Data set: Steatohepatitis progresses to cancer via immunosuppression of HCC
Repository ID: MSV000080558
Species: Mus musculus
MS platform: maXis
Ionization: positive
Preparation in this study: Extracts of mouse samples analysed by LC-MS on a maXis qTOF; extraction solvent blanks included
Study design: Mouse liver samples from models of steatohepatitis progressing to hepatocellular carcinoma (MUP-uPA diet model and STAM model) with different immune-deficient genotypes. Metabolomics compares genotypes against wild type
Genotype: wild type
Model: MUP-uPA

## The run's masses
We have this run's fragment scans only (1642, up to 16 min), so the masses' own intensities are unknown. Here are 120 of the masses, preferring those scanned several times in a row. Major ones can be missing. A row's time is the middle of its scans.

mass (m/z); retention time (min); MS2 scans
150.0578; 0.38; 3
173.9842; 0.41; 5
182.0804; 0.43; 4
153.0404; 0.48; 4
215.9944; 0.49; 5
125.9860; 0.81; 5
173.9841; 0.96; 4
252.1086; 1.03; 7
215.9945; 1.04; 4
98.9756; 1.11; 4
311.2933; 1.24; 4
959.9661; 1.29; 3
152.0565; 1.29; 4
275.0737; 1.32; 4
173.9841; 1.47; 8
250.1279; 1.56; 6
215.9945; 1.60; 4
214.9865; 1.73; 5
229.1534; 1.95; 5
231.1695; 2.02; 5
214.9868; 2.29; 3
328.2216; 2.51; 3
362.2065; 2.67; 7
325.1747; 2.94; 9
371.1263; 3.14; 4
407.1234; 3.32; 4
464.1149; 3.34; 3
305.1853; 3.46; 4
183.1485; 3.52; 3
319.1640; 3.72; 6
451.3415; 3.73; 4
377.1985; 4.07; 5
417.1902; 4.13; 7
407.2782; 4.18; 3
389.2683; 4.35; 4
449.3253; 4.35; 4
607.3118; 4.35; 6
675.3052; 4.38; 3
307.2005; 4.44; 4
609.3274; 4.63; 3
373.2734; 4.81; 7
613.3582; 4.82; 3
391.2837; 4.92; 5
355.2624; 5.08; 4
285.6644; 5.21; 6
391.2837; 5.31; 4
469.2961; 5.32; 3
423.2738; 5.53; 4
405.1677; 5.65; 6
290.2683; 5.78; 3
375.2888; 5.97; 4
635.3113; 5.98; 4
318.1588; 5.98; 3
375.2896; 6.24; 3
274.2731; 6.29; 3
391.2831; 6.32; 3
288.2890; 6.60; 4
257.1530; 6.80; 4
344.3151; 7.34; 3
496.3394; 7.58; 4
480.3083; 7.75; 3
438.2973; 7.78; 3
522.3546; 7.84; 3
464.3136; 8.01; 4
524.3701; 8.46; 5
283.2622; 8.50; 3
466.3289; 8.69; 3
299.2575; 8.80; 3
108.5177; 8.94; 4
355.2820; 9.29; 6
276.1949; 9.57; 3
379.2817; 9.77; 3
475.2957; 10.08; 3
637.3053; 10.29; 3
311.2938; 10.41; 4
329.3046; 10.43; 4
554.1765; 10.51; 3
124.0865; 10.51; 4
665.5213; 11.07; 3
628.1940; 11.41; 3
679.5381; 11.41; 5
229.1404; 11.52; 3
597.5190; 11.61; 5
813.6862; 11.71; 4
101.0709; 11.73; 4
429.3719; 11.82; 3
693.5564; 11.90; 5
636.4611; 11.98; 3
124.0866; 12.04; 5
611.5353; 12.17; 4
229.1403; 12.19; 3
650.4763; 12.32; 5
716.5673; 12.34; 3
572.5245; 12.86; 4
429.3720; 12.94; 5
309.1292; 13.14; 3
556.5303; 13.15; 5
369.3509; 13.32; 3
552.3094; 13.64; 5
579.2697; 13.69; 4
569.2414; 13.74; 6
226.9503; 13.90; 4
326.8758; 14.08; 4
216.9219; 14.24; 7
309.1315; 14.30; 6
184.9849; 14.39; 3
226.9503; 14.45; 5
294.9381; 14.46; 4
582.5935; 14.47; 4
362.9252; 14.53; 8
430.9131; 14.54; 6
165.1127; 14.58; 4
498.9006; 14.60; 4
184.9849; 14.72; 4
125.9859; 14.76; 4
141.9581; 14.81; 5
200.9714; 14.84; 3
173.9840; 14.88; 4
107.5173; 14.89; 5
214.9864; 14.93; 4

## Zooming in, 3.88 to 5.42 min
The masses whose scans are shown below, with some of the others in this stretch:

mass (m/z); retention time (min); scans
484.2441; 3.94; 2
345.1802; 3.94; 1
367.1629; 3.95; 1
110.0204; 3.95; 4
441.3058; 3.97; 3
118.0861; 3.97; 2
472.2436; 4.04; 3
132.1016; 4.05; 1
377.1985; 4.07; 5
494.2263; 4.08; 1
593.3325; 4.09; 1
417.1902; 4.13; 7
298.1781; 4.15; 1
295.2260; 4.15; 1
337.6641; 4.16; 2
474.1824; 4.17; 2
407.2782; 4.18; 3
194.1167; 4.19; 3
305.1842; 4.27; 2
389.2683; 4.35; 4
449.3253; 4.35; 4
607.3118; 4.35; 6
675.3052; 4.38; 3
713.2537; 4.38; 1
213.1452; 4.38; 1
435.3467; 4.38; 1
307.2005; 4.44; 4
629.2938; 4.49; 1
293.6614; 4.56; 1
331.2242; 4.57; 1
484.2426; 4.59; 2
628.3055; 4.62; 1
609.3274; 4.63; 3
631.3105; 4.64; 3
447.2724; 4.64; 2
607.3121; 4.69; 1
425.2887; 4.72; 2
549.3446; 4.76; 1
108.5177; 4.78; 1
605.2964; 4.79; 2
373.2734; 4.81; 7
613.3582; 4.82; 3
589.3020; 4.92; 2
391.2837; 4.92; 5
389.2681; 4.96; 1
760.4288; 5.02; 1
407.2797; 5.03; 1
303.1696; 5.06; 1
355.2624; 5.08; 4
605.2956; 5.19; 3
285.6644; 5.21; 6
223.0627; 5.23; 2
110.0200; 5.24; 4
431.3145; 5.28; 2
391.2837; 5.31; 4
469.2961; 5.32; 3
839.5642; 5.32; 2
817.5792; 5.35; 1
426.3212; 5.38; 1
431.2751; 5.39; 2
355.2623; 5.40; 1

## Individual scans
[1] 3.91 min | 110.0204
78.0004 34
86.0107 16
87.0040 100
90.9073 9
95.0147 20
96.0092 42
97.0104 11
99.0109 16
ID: Likely inorganic or metal-containing ion. This scan alone may not settle the call. Confidence 0.79.

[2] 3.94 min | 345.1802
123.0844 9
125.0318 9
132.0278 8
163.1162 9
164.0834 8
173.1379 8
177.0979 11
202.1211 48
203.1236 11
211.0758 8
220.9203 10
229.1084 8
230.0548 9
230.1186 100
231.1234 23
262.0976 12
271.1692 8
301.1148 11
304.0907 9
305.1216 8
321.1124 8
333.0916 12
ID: C19H25N2O4+; most likely C19H24N2O4 as [M+H]+. No structure assigned. This scan alone may not settle the call. Confidence 0.89.
Fragment ions:
  132.0278 C4H6NO4+
  202.1211 C13H16NO+
  211.0758 C14H11O2+
  230.1186 C14H16NO2+
  271.1692 C18H23O2+
  301.1148 C16H17N2O4+

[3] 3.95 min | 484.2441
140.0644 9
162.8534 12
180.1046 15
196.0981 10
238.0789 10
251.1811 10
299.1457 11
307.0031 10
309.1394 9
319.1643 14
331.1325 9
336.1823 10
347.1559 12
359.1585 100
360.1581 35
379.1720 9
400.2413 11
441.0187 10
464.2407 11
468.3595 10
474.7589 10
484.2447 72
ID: Tentative composition C26H34N3O6+. The call may need more than this one scan. Confidence 0.53.
Fragment ions:
  196.0981 C10H14NO3+
  251.1811 C19H23+
  299.1457 C15H23O6+
  319.1643 C17H23N2O4+
  336.1823 C18H26NO5+
  359.1585 C19H23N2O5+
  484.2447 C26H34N3O6+ precursor

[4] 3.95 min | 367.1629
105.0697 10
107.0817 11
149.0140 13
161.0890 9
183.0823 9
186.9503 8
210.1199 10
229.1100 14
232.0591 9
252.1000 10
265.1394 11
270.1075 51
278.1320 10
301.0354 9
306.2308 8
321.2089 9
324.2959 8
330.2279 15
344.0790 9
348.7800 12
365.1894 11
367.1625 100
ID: Comes out with scan 2, and together they fit one molecule, C19H24N2O4, as [M+H]+ there and [M+Na]+ here. The ion is then C19H24N2NaO4+.

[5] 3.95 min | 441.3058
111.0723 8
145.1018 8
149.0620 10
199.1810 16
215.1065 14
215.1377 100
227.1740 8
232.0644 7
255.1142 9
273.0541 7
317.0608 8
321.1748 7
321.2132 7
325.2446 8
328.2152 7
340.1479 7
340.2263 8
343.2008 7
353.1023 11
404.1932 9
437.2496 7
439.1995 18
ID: C22H41N4O5+; most likely C22H40N4O5 as [M+H]+. No structure assigned. Confidence 0.93. Likely class: Polypeptides. This scan alone may not settle the call.
Fragment ions:
  145.1018 C11H13+
  199.1810 C11H23N2O+
  215.1065 C14H15O2+
  215.1377 C10H19N2O3+
  227.1740 C12H23N2O2+
  321.2132 C13H29N4O5+
  325.2446 C13H33N4O5+
  343.2008 C15H27N4O5+

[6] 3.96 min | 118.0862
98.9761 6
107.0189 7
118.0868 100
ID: Tentative composition C5H12NO2+. This scan alone may not settle the call.

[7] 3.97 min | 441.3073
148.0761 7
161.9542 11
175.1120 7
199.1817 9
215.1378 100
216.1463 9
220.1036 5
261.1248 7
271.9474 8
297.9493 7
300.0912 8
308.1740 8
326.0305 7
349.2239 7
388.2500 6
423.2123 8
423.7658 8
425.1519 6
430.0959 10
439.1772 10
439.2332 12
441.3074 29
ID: Tentative composition C22H41N4O5+. This scan alone may not settle the call. Confidence 0.76.
Fragment ions:
  148.0761 C9H10NO+
  175.1120 C12H15O+
  199.1817 C11H23N2O+
  215.1378 C10H19N2O3+
  441.3074 C22H41N4O5+ precursor

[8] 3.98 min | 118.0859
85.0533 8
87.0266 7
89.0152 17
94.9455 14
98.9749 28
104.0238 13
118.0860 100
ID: Tentative composition C5H12NO2+.

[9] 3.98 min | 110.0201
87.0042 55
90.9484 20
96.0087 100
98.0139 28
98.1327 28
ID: Likely inorganic or metal-containing ion. This scan alone may not settle the call. Confidence 0.80.

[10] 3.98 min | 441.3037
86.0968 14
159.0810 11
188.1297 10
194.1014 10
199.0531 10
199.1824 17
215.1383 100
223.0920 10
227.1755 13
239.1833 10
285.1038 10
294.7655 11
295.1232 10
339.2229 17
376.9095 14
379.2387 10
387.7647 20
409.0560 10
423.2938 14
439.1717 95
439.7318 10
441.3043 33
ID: Tentative composition C22H41N4O5+. This scan alone may not settle the call.

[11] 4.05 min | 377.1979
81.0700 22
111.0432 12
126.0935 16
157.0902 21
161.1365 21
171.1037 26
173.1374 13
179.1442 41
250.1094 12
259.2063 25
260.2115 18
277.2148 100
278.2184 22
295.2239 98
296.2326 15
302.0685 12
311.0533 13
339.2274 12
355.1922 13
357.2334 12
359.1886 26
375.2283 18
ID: Losses from the precursor: H2O to 359.1886. Small ions: 81.0700 C6H9+. Formula: undetermined. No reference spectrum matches.

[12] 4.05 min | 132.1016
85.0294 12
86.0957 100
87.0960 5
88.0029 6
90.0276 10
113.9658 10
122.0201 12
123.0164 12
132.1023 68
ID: Tentatively Leucine, CC(C)CC(N)C(=O)O or a related isomer (C6H13NO2, [M+H]+). Confidence 0.57. Likely class: Carboxylic acids and derivatives. This scan alone may not settle the call.
Fragment ions:
  86.0957 C5H12N+
  132.1023 C6H14NO2+ precursor

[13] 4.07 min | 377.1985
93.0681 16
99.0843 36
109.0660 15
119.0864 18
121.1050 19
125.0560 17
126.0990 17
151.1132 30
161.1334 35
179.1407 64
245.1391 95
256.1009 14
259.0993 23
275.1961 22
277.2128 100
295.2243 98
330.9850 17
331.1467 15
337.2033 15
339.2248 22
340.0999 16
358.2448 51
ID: Small ions: 151.1132 C10H15O+, 109.0660 C7H9O+. Formula: undetermined. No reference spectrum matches.

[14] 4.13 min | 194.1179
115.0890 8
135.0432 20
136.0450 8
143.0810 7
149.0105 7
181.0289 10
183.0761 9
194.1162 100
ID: Tentative composition C11H16NO2+.

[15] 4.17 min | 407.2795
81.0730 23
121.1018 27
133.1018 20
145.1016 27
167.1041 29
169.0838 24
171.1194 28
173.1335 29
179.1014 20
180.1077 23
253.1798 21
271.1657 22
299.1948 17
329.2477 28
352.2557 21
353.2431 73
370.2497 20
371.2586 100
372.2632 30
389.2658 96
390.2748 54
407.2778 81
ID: Ion formula C24H39O5+; adduct and structure open.

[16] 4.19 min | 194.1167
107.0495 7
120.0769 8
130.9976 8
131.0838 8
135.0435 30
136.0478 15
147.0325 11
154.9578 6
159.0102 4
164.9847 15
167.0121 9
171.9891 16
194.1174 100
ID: Tentative composition C11H16NO2+.

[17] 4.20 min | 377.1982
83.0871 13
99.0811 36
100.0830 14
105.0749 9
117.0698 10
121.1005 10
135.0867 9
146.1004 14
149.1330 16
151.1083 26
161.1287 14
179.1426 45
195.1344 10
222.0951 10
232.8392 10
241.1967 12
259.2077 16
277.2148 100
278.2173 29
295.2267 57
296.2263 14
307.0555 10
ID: Small ions: 149.1330 C11H17+, 83.0871 C6H11+. Formula: undetermined. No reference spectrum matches.

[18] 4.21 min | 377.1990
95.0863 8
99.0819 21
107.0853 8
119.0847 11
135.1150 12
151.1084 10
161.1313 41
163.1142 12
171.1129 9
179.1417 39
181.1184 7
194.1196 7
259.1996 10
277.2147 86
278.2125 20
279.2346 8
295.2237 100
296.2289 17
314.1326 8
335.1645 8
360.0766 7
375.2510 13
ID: Small ions: 99.0819 C6H11O+, 95.0863 C7H11+. Formula: undetermined. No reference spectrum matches.

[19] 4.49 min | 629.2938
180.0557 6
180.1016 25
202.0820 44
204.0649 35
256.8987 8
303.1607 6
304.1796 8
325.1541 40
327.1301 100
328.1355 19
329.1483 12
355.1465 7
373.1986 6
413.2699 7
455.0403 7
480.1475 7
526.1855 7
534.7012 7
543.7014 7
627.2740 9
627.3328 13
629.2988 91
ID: C33H42N4NaO7+; most likely C33H42N4O7 as [M+Na]+. No structure assigned. Confidence 0.82. Likely class: Tetrapyrroles and derivatives. This ion alone may not settle the call.
Fragment ions:
  180.0557 C11H6N3+
  180.1016 C10H14NO2+
  526.1855 C29H29NNaO7+
  629.2988 C33H42N4NaO7+ precursor

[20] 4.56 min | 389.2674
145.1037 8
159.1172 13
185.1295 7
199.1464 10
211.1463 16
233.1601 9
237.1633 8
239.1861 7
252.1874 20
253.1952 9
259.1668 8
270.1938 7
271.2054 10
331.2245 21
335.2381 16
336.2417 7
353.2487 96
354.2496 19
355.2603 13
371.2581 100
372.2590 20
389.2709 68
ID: Ion formula C24H37O4+; adduct and structure open. Confidence 0.99. Likely class: Steroids and steroid derivatives.
Fragment ions:
  159.1172 C12H15+
  199.1464 C15H19+
  211.1463 C16H19+
  253.1952 C19H25+
  259.1668 C17H23O2+
  271.2054 C19H27O+
  331.2245 C21H31O3+
  335.2381 C24H31O+
  353.2487 C24H33O2+
  371.2581 C24H35O3+
  389.2709 C24H37O4+ precursor

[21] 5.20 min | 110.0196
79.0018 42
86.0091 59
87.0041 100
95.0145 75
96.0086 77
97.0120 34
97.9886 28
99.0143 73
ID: Likely inorganic or metal-containing ion. This scan alone may not settle the call. Confidence 0.80.

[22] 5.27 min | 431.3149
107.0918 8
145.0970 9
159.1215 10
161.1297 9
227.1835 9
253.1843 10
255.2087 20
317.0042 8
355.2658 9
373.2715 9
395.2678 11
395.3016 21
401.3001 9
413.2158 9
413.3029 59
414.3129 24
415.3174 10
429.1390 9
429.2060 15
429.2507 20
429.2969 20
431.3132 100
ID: Tentative composition C27H43O4+.

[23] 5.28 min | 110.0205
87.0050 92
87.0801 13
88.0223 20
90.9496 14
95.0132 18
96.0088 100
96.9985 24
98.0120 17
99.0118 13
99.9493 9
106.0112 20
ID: Formula: undetermined. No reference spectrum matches.

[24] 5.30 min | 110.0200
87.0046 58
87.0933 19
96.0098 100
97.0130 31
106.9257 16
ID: Likely inorganic or metal-containing ion. This scan alone may not settle the call. Confidence 0.80.

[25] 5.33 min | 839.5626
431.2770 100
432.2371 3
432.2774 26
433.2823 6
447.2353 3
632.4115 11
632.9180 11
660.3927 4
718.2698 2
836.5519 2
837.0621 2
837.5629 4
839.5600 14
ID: Ion formula C48H80NaO10+; adduct and structure open. Confidence 1.00. Likely class: Steroids and steroid derivatives.

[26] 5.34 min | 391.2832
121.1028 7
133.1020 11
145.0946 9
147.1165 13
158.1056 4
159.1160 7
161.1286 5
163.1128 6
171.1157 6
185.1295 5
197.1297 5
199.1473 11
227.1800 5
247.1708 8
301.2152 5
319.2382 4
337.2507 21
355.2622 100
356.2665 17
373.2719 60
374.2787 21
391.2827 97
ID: C24H38O4, [M+H]+: 3a,7k-chenodeoxy-cholic-acid or an isomer (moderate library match). CC(CCC(=O)O)C1CCC2C3C(=O)CC4CC(O)CCC4(C)C3CCC12C. (Lipids and lipid-like molecules > Steroids and steroid derivatives).
Fragment ions:
  159.1160 C12H15+
  199.1473 C15H19+
  227.1800 C17H23+
  247.1708 C16H23O2+
  337.2507 C24H33O+
  355.2622 C24H35O2+
  373.2719 C24H37O3+
  391.2827 C24H39O4+ precursor

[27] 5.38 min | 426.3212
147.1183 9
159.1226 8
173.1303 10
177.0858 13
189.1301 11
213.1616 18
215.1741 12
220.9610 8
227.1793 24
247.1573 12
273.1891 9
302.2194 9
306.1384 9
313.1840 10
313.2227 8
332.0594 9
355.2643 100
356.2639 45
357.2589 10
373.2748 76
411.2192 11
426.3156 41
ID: Tentatively cholic acid, CC(CCC(=O)O)C1CCC2C3C(O)CC4CC(O)CCC4(C)C3CC(O)C12C or a related isomer (C24H40O5, [M+NH4]+). Confidence 0.61.
Fragment ions:
  147.1183 C11H15+
  213.1616 C16H21+
  227.1793 C17H23+
  355.2643 C24H35O2+
  373.2748 C24H37O3+
Structure candidates for C24H40O5 [M+NH4]+, most likely first:
  cholic acid, CC(CCC(=O)O)C1CCC2C3C(O)CC4CC(O)CCC4(C)C3CC(O)C12C (35%)
  1,3,12-Trihydroxycholan-24-oic acid, CC(CCC(=O)O)C1CCC2C3CCC4CC(O)CC(O)C4(C)C3CC(O)C12C (4%)
  1beta,3alpha,7alpha-Trihydroxy-5beta-cholan-24-oic Acid, CC(CCC(=O)O)C1CCC2C3C(O)CC4CC(O)CC(O)C4(C)C3CCC12C (3%)
  none of these (58%)

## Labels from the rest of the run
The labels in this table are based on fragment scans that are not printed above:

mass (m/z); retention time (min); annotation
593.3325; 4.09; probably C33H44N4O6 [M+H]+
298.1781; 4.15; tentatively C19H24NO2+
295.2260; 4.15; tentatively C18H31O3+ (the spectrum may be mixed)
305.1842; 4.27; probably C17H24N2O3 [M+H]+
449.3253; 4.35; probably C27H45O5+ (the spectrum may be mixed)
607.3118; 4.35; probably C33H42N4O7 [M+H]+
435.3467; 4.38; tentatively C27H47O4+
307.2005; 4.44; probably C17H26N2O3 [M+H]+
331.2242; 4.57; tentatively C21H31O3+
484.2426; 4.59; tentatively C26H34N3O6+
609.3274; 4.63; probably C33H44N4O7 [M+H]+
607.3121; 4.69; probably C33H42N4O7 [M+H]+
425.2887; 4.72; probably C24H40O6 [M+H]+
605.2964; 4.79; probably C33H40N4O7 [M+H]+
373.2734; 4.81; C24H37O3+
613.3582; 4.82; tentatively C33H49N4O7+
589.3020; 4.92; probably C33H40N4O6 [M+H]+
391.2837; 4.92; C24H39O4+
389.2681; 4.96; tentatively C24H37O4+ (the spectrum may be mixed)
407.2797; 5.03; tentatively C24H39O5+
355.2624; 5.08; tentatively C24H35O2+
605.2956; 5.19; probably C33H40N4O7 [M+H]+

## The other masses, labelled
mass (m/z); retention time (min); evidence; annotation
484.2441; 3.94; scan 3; tentatively C26H34N3O6+
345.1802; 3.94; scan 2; probably C19H24N2O4 [M+H]+
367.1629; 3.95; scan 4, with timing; probably [M+Na]+ of the molecule that gives 345.1802 (C19H24N2O4)
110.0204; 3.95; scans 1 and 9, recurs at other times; probably an inorganic or metal-containing ion (perhaps background, or a peak's tail)
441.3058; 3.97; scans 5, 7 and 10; probably C22H40N4O5 [M+H]+
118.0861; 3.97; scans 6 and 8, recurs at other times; tentatively C5H12NO2+ (perhaps background, or a peak's tail)
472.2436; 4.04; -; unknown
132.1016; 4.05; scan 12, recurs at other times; tentatively Leucine or an isomer, C6H13NO2 [M+H]+ (perhaps background, or a peak's tail)
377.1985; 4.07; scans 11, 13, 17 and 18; unknown
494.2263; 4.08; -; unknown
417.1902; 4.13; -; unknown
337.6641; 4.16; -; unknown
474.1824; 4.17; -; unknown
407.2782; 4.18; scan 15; probably C24H39O5+
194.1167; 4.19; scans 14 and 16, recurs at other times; tentatively C11H16NO2+ (perhaps background, or a peak's tail)
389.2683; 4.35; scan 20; C24H37O4+
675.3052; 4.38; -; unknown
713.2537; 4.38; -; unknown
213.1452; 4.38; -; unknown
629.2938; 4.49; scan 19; probably C33H42N4O7 [M+Na]+
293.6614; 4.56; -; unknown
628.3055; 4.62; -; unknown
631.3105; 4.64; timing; probably [M+Na]+ of the molecule that gives 609.3274 (C33H44N4O7)
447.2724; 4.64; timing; probably [M+Na]+ of the molecule that gives 425.2887 (C24H40O6)
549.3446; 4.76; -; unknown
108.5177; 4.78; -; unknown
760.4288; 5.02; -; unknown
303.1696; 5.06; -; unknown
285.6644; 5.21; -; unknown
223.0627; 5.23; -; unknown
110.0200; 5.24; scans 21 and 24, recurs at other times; probably an inorganic or metal-containing ion (perhaps background, or a peak's tail)
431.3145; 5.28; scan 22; tentatively C27H43O4+
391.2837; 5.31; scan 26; tentatively 3a,7k-chenodeoxy-cholic-acid or an isomer, C24H38O4 [M+H]+
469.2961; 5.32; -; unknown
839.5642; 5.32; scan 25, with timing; probably [2M+Na]+ of the molecule that gives 426.3212 (tentatively cholic acid or an isomer)
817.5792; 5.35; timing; probably [2M+H]+ of the molecule that gives 426.3212 (tentatively cholic acid or an isomer)
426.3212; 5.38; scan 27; tentatively cholic acid or an isomer, C24H40O5 [M+NH4]+
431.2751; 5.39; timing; probably [M+Na]+ of the molecule that gives 426.3212 (tentatively cholic acid or an isomer)
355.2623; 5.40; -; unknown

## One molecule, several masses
- At 3.94 min, 2 masses probably come from one molecule, C19H24N2O4: 345.1802 [M+H]+ and 367.1629 [M+Na]+.
- At 4.63 min, 2 masses probably come from one molecule, C33H44N4O7: 609.3274 [M+H]+ and 631.3105 [M+Na]+.
- At 4.72 min, 2 masses probably come from one molecule, C24H40O6: 425.2887 [M+H]+ and 447.2724 [M+Na]+.
- At 5.38 min, 4 masses probably come from one molecule, tentatively cholic acid or an isomer (C24H40O5): 426.3212 [M+NH4]+, 431.2751 [M+Na]+, 817.5792 [2M+H]+ and 839.5642 [2M+Na]+.